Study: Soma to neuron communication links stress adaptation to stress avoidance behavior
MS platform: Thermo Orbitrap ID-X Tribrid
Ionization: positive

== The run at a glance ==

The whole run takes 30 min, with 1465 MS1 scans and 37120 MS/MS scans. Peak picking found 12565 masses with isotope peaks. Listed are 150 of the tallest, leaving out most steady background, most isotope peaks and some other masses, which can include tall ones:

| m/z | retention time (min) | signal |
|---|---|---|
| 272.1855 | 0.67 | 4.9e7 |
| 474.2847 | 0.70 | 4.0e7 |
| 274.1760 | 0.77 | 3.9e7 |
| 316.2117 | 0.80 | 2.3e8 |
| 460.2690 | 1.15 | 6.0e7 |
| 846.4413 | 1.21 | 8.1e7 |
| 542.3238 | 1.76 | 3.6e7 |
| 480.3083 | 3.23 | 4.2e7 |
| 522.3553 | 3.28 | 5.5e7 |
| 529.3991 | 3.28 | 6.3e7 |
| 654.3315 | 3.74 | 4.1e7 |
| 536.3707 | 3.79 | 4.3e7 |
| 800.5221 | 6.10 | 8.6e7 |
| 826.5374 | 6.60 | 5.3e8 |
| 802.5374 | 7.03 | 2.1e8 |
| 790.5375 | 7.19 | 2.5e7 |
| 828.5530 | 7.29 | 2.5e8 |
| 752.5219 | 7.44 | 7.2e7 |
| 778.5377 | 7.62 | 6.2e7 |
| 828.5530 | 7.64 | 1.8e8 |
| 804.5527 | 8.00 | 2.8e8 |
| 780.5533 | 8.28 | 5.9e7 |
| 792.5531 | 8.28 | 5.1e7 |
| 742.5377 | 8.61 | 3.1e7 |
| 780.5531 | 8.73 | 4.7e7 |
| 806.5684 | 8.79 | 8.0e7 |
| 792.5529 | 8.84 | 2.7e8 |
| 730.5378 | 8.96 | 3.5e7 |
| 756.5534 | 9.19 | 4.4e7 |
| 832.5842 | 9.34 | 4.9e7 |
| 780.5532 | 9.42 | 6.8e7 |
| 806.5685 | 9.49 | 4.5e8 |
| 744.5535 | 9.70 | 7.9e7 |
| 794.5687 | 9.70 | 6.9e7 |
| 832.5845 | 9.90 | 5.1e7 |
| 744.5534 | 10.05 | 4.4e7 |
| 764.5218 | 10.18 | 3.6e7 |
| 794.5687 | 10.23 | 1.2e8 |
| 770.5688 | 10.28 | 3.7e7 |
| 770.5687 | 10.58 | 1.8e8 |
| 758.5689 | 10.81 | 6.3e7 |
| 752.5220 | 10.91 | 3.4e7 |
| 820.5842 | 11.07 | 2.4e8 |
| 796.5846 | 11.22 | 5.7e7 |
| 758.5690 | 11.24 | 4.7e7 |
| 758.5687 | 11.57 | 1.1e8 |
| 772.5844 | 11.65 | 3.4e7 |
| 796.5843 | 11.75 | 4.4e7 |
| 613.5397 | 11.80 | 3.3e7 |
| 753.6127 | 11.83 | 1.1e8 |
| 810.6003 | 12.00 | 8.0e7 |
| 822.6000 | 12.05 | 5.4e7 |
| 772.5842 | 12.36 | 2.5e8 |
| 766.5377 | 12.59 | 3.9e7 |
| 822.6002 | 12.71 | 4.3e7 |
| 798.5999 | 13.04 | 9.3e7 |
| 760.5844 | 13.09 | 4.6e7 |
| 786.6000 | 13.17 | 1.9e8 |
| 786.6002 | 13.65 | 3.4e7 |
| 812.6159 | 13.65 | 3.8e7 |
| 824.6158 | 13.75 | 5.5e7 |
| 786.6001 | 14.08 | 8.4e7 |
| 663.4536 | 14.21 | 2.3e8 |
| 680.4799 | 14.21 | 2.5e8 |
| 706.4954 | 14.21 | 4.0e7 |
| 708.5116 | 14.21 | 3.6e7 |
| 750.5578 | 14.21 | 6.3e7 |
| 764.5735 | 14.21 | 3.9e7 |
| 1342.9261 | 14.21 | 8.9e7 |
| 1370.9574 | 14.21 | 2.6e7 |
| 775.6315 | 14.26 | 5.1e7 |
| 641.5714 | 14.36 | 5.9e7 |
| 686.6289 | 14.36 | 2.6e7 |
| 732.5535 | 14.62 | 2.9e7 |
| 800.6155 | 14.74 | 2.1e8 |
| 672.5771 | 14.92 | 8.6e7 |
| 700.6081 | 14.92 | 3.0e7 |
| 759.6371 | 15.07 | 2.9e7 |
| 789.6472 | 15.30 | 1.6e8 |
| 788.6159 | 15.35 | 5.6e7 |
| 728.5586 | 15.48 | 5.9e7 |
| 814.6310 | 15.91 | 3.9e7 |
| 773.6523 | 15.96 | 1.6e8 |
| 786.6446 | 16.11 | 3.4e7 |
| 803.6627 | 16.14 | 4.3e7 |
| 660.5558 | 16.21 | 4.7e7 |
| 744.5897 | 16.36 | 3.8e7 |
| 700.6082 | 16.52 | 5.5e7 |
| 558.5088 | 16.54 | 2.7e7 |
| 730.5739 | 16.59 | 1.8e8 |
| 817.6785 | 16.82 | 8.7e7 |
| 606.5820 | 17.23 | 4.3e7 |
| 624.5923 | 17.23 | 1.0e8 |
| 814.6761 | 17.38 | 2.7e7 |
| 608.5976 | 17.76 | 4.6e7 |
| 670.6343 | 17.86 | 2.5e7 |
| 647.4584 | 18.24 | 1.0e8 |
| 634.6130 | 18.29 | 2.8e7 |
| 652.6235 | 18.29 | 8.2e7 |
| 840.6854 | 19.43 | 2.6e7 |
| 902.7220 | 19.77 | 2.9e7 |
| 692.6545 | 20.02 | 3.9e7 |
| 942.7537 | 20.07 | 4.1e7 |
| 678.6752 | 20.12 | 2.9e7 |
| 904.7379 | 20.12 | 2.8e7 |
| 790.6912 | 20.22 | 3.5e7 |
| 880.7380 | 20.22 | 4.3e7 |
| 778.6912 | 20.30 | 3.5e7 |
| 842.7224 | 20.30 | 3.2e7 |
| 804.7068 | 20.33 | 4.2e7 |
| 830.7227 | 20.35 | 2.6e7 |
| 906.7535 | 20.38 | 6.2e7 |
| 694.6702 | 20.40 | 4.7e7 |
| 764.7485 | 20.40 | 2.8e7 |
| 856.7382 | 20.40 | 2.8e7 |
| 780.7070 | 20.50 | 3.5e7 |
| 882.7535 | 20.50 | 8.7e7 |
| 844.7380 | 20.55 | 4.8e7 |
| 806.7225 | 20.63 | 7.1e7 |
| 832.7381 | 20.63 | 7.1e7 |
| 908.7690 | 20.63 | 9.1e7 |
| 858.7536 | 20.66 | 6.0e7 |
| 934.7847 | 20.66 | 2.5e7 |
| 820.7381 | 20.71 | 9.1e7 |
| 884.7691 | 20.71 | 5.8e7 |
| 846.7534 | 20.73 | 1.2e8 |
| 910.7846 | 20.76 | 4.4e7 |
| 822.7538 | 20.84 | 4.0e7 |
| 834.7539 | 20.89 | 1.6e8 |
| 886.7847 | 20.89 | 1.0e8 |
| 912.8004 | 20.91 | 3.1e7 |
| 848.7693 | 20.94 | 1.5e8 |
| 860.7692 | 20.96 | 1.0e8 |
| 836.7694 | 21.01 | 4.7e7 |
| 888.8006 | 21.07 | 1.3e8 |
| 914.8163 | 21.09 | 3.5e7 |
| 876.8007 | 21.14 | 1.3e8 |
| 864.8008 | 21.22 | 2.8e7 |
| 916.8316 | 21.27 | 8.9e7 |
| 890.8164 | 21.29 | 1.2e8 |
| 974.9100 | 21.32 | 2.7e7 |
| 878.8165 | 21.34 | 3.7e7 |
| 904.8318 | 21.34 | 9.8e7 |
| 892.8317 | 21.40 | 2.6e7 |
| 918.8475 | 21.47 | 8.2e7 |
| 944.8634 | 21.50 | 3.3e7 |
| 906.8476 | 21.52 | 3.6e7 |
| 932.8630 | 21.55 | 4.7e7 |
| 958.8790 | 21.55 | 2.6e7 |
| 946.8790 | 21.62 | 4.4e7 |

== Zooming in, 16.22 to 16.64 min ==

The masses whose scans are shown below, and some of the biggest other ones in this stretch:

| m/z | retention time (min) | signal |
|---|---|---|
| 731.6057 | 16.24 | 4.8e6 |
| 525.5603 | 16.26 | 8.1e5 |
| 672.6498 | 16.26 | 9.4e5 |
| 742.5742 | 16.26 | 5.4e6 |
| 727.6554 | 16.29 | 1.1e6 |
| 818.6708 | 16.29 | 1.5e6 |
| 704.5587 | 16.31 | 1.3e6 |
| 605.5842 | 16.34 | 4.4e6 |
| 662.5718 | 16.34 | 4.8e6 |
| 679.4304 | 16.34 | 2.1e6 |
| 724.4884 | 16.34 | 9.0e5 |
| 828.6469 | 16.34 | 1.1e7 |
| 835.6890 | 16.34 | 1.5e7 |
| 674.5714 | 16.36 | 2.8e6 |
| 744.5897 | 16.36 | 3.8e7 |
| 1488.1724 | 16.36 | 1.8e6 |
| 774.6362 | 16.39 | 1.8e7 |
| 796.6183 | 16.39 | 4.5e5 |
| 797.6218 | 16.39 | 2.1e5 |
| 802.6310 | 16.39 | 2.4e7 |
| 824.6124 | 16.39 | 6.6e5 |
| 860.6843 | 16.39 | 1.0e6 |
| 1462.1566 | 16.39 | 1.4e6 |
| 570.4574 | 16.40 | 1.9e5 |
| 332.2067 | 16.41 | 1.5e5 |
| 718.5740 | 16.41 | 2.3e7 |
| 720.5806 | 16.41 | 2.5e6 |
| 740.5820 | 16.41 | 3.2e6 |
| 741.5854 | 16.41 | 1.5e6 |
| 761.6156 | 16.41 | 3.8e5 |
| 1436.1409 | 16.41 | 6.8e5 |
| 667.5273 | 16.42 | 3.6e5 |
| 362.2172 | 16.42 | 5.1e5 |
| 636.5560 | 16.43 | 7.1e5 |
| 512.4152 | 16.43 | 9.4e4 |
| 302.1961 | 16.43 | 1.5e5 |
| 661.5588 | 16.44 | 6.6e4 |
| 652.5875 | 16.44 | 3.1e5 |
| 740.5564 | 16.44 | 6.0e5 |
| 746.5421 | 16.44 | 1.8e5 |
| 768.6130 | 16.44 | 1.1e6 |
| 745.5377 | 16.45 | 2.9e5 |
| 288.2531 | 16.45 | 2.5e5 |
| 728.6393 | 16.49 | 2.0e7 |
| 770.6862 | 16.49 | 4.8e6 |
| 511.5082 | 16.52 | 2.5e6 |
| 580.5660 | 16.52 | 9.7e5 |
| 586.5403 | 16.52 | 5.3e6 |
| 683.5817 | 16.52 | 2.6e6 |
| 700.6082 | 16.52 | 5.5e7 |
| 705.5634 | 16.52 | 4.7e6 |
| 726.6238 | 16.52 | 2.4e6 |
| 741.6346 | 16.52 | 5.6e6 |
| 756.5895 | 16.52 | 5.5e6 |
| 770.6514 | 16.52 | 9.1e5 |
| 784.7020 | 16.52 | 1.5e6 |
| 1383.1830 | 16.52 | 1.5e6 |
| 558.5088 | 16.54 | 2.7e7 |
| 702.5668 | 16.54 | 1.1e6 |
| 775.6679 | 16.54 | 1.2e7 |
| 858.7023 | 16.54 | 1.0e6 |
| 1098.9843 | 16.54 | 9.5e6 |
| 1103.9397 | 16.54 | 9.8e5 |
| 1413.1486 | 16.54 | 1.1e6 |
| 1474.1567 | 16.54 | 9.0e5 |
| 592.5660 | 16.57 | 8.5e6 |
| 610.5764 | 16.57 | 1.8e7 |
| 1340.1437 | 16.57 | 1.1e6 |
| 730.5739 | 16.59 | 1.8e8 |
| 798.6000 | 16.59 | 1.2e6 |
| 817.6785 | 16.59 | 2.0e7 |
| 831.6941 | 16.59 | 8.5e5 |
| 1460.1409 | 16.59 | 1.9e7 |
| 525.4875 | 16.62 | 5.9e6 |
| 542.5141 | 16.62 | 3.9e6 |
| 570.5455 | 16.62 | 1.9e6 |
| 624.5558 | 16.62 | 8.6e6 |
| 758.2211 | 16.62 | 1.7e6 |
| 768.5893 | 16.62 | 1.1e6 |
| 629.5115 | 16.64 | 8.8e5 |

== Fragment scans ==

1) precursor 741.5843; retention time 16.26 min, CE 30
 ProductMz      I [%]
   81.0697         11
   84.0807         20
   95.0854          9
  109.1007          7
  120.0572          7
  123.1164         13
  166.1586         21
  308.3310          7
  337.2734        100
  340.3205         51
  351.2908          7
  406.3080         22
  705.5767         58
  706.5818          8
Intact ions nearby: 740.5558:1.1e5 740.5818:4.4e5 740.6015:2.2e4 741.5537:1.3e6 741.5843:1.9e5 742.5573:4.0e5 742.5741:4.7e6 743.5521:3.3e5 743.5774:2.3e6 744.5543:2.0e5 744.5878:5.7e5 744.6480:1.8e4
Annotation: Low-mass fragments fit 166.1586 C11H20N+, 123.1164 C9H15+, 109.1007 C8H13+, 95.0854 C7H11+, 84.0807 C5H10N+, 81.0697 C6H9+. Possible markers: 84.0807 (lysine or pipecolate immonium). No confident formula. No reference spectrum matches. The spectrum may be mixed.

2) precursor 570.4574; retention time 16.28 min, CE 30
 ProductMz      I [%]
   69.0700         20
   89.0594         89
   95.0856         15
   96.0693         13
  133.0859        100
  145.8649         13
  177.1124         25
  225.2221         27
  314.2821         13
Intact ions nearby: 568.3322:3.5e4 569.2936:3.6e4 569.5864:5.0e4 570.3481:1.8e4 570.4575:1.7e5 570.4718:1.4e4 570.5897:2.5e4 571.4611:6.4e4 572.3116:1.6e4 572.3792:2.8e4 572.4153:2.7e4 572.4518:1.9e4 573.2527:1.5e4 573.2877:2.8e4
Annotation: Ion C29H64NO9+, likely [M+NH4]+ of C29H60O9; structure open. (p = 0.88). Likely class: Organooxygen compounds.
Chance of each structure for C29H60O9 [M+NH4]+: CCCCCCCCCCCCCOCCOCCOCCOCCOCCOCCOCCOCCO, p=11%; CCCCCCCCCCCC(C)OCCOCCOCCOCCOCCOCCOCCOCCO, p=10%; CCCCCCCCCCOCCOCCOCCOCCOCCOCCOCCOCCOC(C)C, p=5%; CC(C)CCCCCCCCCCOCCOCCOCCOCCOCCOCCOCCOCCO, p=3%; other, p=71%
Annotated peaks: 177.1124 C8H17O4+; 133.0859 C6H13O3+; 95.0856 C7H11+; 89.0594 C4H9O2+; 69.0700 C5H9+

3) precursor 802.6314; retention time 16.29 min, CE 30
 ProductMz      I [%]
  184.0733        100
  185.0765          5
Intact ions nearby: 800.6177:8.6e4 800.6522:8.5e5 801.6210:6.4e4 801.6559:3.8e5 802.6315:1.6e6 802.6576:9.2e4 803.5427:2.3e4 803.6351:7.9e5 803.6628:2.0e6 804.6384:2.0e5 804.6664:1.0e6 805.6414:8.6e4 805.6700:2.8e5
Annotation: Lipid: PC 37:1 (C45H88NO8P, [M+H]+).
Annotated peaks: 184.0733 C5H15NO4P+

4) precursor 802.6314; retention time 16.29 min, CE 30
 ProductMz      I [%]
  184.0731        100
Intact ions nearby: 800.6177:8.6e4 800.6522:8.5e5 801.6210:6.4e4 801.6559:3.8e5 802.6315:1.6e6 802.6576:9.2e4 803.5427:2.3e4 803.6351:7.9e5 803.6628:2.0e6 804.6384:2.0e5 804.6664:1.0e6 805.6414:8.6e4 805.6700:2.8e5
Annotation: Lipid PC 37:1 (C45H88NO8P, [M+H]+); chains and positions are not fixed. (p = 1.00).
Annotated peaks: 184.0731 C5H15NO4P+

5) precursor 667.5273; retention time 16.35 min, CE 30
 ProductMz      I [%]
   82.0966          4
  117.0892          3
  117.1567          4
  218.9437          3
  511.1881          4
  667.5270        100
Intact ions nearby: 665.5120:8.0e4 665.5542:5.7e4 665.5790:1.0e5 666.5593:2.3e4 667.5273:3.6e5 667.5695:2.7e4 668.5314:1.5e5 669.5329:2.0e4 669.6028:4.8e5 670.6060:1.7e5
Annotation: Ion formula C41H72NaO5+; adduct and structure open. Another ion of the same compound would help confirm this.

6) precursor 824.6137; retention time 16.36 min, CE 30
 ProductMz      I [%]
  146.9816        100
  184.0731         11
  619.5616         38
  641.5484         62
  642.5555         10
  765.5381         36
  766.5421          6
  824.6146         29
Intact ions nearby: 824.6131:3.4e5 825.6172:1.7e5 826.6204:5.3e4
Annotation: Probably PC 37:1, C45H88NO8P, as [M+Na]+. (p = 0.76).
Annotated peaks: 824.6146 precursor; 765.5381 C42H79NaO8P+ (C3H9N lost); 619.5616 C38H76NaO4+; 146.9816 C2H5NaO4P+

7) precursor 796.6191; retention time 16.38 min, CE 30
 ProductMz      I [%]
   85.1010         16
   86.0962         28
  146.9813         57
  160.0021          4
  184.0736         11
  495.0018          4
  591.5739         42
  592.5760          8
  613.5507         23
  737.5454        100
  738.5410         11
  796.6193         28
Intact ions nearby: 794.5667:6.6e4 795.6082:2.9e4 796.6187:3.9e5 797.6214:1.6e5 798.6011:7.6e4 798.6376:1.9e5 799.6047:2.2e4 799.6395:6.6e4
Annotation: Ion formula probably C44H88NNaO7P+. (p = 0.76). Likely class: Glycerophospholipids.
Annotated peaks: 796.6193 precursor; 738.5410 C40H78NNaO7P+ (C4H10 lost); 737.5454 C41H79NaO7P+ (C3H9N lost); 613.5507 C39H74NaO3+; 591.5739 C42H73N+•; 146.9813 C2H5NaO4P+; 86.0962 C5H12N+; 85.1010 C6H13+

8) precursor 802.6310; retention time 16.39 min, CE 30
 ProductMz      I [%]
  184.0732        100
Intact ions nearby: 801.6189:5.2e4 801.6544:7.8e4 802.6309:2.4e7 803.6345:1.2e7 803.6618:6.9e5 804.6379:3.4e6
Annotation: Lipid PC 37:1 (C45H88NO8P, [M+H]+); chains and positions are not fixed. (p = 1.00).
Annotated peaks: 184.0732 C5H15NO4P+

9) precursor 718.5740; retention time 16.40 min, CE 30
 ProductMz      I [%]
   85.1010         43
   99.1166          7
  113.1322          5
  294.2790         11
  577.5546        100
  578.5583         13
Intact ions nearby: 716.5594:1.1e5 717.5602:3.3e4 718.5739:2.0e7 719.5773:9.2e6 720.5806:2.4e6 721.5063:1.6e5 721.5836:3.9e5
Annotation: A weak lead: PE O-35:1, C40H80NO7P, [M+H]+. (p = 0.50).
Annotated peaks: 577.5546 C38H73O3+; 294.2790 C19H36NO+; 113.1322 C8H17+; 99.1166 C7H15+; 85.1010 C6H13+

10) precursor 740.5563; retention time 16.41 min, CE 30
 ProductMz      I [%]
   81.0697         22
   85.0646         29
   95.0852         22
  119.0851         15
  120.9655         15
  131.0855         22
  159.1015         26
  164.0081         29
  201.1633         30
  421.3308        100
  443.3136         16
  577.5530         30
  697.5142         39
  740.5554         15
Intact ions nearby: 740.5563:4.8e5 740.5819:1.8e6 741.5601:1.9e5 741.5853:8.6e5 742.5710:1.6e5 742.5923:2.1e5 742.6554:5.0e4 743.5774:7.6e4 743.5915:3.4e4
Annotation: Appears at about the same time as scan 9, and the two masses fit one molecule, C40H80NO7P, as [M+H]+ there and [M+Na]+ here. Probably PE O-35:1, C40H80NO7P, as [M+Na]+. (p = 0.78) The spectrum may be mixed.
Annotated peaks: 740.5554 precursor; 697.5142 C38H75NaO7P+ (C2H5N lost); 421.3308 C26H45O4+; 201.1633 C15H21+; 164.0081 C2H8NNaO4P+; 159.1015 C8H15O3+; 131.0855 C10H11+; 119.0851 C9H11+; 95.0852 C7H11+; 85.0646 C5H9O+; 81.0697 C6H9+

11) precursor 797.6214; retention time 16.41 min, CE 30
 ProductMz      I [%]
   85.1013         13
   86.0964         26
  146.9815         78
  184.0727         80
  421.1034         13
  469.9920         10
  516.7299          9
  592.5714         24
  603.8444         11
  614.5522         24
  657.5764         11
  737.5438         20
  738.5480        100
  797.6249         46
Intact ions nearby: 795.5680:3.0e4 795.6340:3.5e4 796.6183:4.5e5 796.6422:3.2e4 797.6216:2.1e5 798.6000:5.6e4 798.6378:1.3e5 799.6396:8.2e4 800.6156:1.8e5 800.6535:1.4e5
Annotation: Ion formula probably C44H88NNaO7P+. (p = 0.74) Likely class: Glycerophospholipids. What was isolated is the M+1 isotope of that ion.

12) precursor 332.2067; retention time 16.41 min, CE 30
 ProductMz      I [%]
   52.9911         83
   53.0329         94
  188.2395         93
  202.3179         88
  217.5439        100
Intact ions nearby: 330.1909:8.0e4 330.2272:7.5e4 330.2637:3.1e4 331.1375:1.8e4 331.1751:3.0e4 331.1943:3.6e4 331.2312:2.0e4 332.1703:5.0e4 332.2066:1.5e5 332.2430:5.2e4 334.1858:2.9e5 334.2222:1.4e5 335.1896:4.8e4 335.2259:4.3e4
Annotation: Ion formula probably C16H30NO6+. Another ion of the same compound would help confirm this. Much of the strong signal is not assigned to this ion.

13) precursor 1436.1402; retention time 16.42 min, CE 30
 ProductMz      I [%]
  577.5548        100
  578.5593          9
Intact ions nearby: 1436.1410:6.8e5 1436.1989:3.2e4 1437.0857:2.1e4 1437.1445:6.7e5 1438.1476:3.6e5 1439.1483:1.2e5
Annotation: Appears at about the same time as scan 9, and the two masses fit one molecule, C40H80NO7P, as [M+H]+ there and [2M+H]+ here. So this ion is probably C80H161N2O14P2+.

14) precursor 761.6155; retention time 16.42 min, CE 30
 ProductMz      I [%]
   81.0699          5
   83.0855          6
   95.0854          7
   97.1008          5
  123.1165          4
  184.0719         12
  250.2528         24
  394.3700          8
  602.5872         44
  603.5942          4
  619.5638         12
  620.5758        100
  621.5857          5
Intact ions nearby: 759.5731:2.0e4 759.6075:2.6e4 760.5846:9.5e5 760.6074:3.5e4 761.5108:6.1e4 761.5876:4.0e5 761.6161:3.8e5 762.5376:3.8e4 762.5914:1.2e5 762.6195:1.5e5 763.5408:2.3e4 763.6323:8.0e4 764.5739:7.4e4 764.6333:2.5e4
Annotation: A weak lead: PE-Cer 40:1;O3, C42H85N2O7P, [M+H]+. (p = 0.56) The spectrum may be mixed.
Annotated peaks: 619.5638 C40H75O4+; 602.5872 C40H76NO2+; 250.2528 C17H32N+; 123.1165 C9H15+; 97.1008 C7H13+; 95.0854 C7H11+; 83.0855 C6H11+; 81.0699 C6H9+

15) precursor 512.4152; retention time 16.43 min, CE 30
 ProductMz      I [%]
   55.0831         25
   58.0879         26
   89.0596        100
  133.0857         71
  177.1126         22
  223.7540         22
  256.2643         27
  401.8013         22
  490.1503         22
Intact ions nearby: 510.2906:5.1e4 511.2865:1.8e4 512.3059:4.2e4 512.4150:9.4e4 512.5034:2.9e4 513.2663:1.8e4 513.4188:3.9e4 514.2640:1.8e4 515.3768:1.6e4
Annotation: [M+NH4]+ of C26H54O8; a weak lead is Dodecylheptaglycol, CCCCCCCCCCCCOCCOCCOCCOCCOCCOCCOCCO or something close to it. This scan alone may not settle the call. (p = 0.50).
Chance of each structure for C26H54O8 [M+NH4]+: Dodecylheptaglycol, CCCCCCCCCCCCOCCOCCOCCOCCOCCOCCOCCO, p=30%; CCCCCCOCCOCCOCCOCCOCCOCCOCCOCCCCCC, p=7%; other, p=63%
Annotated peaks: 177.1126 C8H17O4+; 133.0857 C6H13O3+; 89.0596 C4H9O2+

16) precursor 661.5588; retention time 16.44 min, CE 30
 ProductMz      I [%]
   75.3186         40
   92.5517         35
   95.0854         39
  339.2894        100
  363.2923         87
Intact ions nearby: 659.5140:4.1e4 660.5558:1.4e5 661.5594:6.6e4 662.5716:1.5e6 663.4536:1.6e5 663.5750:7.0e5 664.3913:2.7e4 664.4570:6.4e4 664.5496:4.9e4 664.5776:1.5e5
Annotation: Ion formula probably C41H74NO5+. What was isolated is the M+1 isotope of that ion. (p = 0.70)

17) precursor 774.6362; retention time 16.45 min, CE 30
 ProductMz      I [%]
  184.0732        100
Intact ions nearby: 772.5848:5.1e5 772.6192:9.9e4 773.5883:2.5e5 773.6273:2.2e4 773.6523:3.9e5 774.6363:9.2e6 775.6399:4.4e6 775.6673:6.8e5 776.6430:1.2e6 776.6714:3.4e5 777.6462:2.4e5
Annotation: Level 3: PC O-36:1 | C44H88NO7P | [M+H]+.
Annotated peaks: 184.0732 C5H15NO4P+

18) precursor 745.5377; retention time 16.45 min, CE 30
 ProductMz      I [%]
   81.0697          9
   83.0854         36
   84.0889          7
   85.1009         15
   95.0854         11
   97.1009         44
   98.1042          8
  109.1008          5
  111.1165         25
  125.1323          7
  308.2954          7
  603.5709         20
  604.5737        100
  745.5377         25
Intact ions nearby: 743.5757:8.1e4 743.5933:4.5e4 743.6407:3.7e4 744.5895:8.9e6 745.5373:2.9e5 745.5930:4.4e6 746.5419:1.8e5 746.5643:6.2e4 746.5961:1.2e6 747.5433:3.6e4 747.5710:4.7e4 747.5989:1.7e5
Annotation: Low-mass fragments fit 125.1323 C9H17+, 111.1165 C8H15+, 109.1008 C8H13+, 97.1009 C7H13+, 95.0854 C7H11+, 85.1009 C6H13+, 83.0854 C6H11+, 81.0697 C6H9+. No confident formula. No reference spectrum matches. The spectrum may be mixed.

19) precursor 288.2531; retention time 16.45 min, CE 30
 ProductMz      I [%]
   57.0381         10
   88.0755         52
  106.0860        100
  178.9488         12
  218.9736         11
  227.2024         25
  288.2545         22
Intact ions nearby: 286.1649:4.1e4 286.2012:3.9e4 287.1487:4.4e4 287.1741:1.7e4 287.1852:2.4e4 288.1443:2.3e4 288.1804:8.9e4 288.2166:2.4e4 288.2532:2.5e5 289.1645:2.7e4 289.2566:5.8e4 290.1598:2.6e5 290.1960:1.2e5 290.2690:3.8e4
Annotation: [M+H]+ of C16H33NO3: Lauryl diethanolamide, CCCCCCCCCCCC(=O)N(CCO)CCO, or an isomer much like it. (p = 0.98). Likely class: Fatty Acyls.
Chance of each structure for C16H33NO3 [M+H]+: Lauryl diethanolamide, CCCCCCCCCCCC(=O)N(CCO)CCO, p=16%; other, p=84%
Annotated peaks: 288.2545 precursor; 106.0860 C4H12NO2+; 88.0755 C4H10NO+

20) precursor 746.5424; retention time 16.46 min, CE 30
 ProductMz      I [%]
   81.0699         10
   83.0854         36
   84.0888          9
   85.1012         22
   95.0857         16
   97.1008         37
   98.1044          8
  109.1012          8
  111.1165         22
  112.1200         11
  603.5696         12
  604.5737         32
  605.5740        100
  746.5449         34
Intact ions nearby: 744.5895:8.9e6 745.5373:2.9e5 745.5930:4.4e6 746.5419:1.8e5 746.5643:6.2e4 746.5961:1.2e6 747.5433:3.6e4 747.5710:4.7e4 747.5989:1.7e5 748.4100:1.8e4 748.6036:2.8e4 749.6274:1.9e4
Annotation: Low-mass fragments fit 111.1165 C8H15+, 109.1012 C8H13+, 97.1008 C7H13+, 95.0857 C7H11+, 85.1012 C6H13+, 83.0854 C6H11+, 81.0699 C6H9+. Ranked ion formulas (unconfirmed): C40H76NO11+, score 0.13. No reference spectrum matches. The spectrum may be mixed.

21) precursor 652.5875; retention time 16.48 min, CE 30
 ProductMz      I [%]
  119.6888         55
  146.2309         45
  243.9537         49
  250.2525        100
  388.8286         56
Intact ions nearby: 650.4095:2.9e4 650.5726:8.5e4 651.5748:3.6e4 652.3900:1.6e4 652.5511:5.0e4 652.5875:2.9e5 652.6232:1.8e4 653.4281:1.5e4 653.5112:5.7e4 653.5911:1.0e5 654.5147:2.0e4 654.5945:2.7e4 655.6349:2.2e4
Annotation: Ion formula probably C40H78NO5+. Much of the strong signal is not assigned to this ion.

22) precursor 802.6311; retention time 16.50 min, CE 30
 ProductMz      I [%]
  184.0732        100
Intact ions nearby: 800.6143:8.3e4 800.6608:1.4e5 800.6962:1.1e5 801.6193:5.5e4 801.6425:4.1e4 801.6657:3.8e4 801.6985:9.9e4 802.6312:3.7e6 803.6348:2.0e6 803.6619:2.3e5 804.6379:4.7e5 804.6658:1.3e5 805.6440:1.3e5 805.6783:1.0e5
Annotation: Lipid PC 37:1 (C45H88NO8P, [M+H]+); chains and positions are not fixed. (p = 1.00).
Annotated peaks: 184.0732 C5H15NO4P+

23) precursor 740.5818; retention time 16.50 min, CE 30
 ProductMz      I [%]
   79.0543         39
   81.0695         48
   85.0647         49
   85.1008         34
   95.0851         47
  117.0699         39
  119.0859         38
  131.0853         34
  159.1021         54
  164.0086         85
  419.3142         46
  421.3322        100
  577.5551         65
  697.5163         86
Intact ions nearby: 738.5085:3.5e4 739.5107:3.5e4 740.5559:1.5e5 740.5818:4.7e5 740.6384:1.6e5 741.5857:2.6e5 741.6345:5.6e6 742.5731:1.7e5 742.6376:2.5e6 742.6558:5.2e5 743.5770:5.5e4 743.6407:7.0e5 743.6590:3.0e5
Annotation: Low-mass fragments fit 131.0853 C10H11+, 117.0699 C9H9+, 95.0851 C7H11+, 85.1008 C6H13+, 85.0647 C5H9O+, 81.0695 C6H9+, 79.0543 C6H7+. No confident formula. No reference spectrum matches.

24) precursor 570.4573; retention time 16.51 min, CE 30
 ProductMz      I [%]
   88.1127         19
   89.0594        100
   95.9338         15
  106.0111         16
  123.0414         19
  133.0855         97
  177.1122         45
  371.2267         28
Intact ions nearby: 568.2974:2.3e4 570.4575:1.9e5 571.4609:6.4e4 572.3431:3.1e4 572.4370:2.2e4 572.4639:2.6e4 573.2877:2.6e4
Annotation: Ion C29H64NO9+, likely [M+NH4]+ of C29H60O9; structure open. (p = 0.93).
Chance of each structure for C29H60O9 [M+NH4]+: CCCCCCCCCCCC(C)OCCOCCOCCOCCOCCOCCOCCOCCO, p=26%; CCCCCCCCCCCCCOCCOCCOCCOCCOCCOCCOCCOCCO, p=14%; CCCCCCCCCCC(CC)OCCOCCOCCOCCOCCOCCOCCOCCO (in silico), p=4%; CCCCCCC(CCCCCC)OCCOCCOCCOCCOCCOCCOCCOCCO (in silico), p=3%; other, p=53%
Annotated peaks: 371.2267 C16H35O9+; 177.1122 C8H17O4+; 133.0855 C6H13O3+; 89.0594 C4H9O2+

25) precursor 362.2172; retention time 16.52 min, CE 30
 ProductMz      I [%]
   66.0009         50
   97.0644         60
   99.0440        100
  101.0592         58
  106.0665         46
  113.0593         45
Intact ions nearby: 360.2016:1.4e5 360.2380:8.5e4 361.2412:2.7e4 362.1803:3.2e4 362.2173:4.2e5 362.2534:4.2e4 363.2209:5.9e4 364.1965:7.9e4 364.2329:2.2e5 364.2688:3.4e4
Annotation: Ion formula C17H32NO7+; adduct and structure open. (p = 0.97).
Chance of each structure for C17H28O7 [M+NH4]+: [6-oxo-6-(2-prop-2-enoyloxyethoxy)hexyl] 6-hydroxyhexanoate, C=CC(=O)OCCOC(=O)CCCCCOC(=O)CCCCCO, p=11%; C=CC(=O)OCCCOC(C1COC(C)(C)O1)C1COC(C)(C)O1, p=4%; other, p=85%
Annotated peaks: 113.0593 C6H9O2+; 101.0592 C5H9O2+; 99.0440 C5H7O2+; 97.0644 C6H9O+

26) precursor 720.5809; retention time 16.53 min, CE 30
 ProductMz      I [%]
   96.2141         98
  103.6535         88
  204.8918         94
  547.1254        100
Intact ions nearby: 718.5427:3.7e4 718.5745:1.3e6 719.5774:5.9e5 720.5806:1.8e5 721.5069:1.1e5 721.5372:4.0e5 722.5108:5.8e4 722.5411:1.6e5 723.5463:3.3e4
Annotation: Ion formula probably C40H81NO7P+. What was isolated is the M+2 isotope of that ion.

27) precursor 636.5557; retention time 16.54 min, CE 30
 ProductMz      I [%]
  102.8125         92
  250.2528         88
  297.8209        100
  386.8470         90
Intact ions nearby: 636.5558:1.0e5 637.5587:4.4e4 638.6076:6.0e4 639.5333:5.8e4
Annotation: Ion formula C39H74NO5+; adduct and structure open. This scan alone may not settle the call. Much of the strong signal is not assigned to this ion.

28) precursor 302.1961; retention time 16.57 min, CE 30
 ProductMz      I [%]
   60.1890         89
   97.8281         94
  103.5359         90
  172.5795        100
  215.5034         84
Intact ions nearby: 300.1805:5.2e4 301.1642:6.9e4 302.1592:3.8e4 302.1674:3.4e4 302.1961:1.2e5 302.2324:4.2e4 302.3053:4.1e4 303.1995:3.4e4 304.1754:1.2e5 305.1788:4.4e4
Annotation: Ion formula probably C15H28NO5+. This scan alone may not settle the call. Much of the strong signal is not assigned to this ion. The spectrum may be mixed.

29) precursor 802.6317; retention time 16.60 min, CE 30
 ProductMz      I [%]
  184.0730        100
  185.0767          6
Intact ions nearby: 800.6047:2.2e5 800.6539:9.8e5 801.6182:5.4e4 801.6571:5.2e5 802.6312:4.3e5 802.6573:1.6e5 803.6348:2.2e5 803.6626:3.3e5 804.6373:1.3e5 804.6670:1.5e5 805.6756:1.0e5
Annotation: Level 3: PC 37:1 | C45H88NO8P | [M+H]+.
Annotated peaks: 184.0730 C5H15NO4P+

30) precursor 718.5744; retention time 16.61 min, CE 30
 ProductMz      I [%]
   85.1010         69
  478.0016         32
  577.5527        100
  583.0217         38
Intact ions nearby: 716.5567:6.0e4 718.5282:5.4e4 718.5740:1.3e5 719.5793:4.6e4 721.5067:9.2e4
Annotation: This mass peaks at the same time as that of scan 10, and together they fit one molecule, C40H80NO7P, as [M+Na]+ there and [M+H]+ here. The ion is then C40H81NO7P+.
Annotated peaks: 577.5527 C38H73O3+; 85.1010 C6H13+

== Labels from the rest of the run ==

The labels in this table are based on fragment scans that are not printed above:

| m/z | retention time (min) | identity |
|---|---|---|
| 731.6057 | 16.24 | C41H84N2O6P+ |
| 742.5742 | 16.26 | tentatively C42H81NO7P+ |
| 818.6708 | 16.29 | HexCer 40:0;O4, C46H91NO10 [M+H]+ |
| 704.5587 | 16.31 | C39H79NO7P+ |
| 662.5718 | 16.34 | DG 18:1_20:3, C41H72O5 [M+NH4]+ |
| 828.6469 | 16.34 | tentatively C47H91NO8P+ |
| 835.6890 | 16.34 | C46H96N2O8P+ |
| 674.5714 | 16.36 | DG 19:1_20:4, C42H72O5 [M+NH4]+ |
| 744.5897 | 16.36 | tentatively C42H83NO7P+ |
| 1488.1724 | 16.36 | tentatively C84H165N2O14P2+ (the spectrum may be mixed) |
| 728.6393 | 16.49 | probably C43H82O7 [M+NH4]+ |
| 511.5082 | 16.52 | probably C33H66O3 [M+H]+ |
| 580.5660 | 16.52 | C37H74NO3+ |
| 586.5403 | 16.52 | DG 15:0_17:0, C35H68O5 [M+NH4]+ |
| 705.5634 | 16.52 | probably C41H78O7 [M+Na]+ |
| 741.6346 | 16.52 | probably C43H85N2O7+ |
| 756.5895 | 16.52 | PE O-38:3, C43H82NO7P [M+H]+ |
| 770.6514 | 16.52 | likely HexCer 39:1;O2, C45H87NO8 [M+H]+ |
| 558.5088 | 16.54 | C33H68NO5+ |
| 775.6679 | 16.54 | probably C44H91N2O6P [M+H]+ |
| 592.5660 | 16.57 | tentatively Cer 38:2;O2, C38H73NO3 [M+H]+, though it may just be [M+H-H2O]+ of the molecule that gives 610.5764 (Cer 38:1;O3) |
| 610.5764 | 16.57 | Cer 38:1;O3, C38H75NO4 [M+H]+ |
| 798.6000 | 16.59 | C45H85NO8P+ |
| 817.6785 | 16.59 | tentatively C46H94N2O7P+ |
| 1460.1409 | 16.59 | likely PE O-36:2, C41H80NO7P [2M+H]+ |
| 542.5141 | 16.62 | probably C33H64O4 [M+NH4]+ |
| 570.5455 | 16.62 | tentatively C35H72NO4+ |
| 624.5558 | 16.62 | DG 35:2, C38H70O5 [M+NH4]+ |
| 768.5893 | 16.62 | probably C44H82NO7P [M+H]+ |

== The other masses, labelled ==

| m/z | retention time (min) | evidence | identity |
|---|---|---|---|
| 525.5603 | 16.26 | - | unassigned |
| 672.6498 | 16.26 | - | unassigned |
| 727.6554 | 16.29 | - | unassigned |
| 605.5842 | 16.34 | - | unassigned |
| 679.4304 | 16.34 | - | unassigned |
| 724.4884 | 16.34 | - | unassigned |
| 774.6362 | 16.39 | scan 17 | PC O-36:1, C44H88NO7P [M+H]+ |
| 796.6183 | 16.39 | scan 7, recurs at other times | tentatively C44H88NNaO7P+ (perhaps background, or a peak's tail) |
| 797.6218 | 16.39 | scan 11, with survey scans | probably an isotope peak of 796.6183 |
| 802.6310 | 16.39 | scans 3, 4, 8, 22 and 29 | PC 37:1, C45H88NO8P [M+H]+ |
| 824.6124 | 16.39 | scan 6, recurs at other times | likely PC 37:1, C45H88NO8P [M+Na]+ (perhaps background, or a peak's tail) |
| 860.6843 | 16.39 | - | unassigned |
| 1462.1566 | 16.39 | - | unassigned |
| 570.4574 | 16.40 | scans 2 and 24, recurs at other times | probably C29H60O9 [M+NH4]+ (perhaps background, or a peak's tail) |
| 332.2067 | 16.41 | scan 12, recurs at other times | tentatively C16H30NO6+ (the spectrum may be mixed) (perhaps background, or a peak's tail) |
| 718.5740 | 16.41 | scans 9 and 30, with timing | probably [M+H]+ of the molecule that gives 740.5564 (likely PE O-35:1) |
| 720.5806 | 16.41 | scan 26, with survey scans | probably an isotope peak of 718.5740 |
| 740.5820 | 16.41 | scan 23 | unassigned |
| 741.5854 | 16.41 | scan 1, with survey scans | probably an isotope peak of 740.5820 |
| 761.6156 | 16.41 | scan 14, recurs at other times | tentatively PE-Cer 40:1;O3, C42H85N2O7P [M+H]+ (the spectrum may be mixed) (perhaps background, or a peak's tail) |
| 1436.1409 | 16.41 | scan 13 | tentatively C80H161N2O14P2+ (the spectrum may be mixed) |
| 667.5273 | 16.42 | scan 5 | probably C41H72NaO5+ |
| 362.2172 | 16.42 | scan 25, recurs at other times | C17H32NO7+ (perhaps background, or a peak's tail) |
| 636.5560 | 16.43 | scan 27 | probably C39H74NO5+ (the spectrum may be mixed) |
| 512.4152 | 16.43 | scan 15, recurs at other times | tentatively Dodecylheptaglycol or an isomer, C26H54O8 [M+NH4]+, usually a lab contaminant (perhaps background, or a peak's tail) |
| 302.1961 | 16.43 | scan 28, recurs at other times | tentatively C15H28NO5+ (the spectrum may be mixed) (perhaps background, or a peak's tail) |
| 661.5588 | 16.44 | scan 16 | perhaps an isotope peak of C41H74NO5+ |
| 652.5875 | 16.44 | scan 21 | tentatively C40H78NO5+ (the spectrum may be mixed) |
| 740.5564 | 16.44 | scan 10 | likely PE O-35:1, C40H80NO7P [M+Na]+ (the spectrum may be mixed) |
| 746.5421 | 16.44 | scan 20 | unassigned |
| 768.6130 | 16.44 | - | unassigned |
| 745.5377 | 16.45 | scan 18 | unassigned |
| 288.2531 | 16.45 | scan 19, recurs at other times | Lauryl diethanolamide or an isomer, C16H33NO3 [M+H]+, usually a lab contaminant (perhaps background, or a peak's tail) |
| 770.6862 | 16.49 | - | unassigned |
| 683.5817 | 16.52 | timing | probably [M+H]+ of the molecule that gives 705.5634 (C41H78O7) |
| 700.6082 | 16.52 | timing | probably [M+NH4]+ of the molecule that gives 705.5634 (C41H78O7) |
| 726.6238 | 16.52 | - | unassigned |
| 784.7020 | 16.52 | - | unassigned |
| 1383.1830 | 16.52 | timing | probably [2M+NH4]+ of the molecule that gives 705.5634 (C41H78O7) |
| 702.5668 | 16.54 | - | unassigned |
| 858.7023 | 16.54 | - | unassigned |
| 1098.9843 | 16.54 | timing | probably [2M+NH4]+ of the molecule that gives 558.5088 (C33H64O5) |
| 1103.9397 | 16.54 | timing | probably [2M+Na]+ of the molecule that gives 558.5088 (C33H64O5) |
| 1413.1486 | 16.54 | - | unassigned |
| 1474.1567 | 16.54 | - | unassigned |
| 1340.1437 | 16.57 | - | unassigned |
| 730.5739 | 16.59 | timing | probably [M+H]+ of the molecule that gives 1460.1409 (likely PE O-36:2) |
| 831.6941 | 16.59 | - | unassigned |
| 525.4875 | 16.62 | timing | probably [M+H]+ of the molecule that gives 542.5141 (C33H64O4) |
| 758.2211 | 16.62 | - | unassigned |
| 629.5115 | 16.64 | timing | probably [M+Na]+ of the molecule that gives 624.5558 (DG 35:2) |

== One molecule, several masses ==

- At 16.44 min, 2 masses probably come from one molecule, likely PE O-35:1 (C40H80NO7P): 740.5564 [M+Na]+ and 718.5740 [M+H]+.
- At 16.52 min, 4 masses probably come from one molecule, C41H78O7: 705.5634 [M+Na]+, 683.5817 [M+H]+, 700.6082 [M+NH4]+ and 1383.1830 [2M+NH4]+.
- At 16.54 min, 3 masses probably come from one molecule, C33H64O5: 558.5088 [M+NH4]+, 1103.9397 [2M+Na]+ and 1098.9843 [2M+NH4]+.
- At 16.59 min, 2 masses probably come from one molecule, likely PE O-36:2 (C41H80NO7P): 1460.1409 [2M+H]+ and 730.5739 [M+H]+.
- At 16.62 min, 2 masses probably come from one molecule, DG 35:2 (C38H70O5): 624.5558 [M+NH4]+ and 629.5115 [M+Na]+.
- At 16.62 min, 2 masses probably come from one molecule, C33H64O4: 542.5141 [M+NH4]+ and 525.4875 [M+H]+.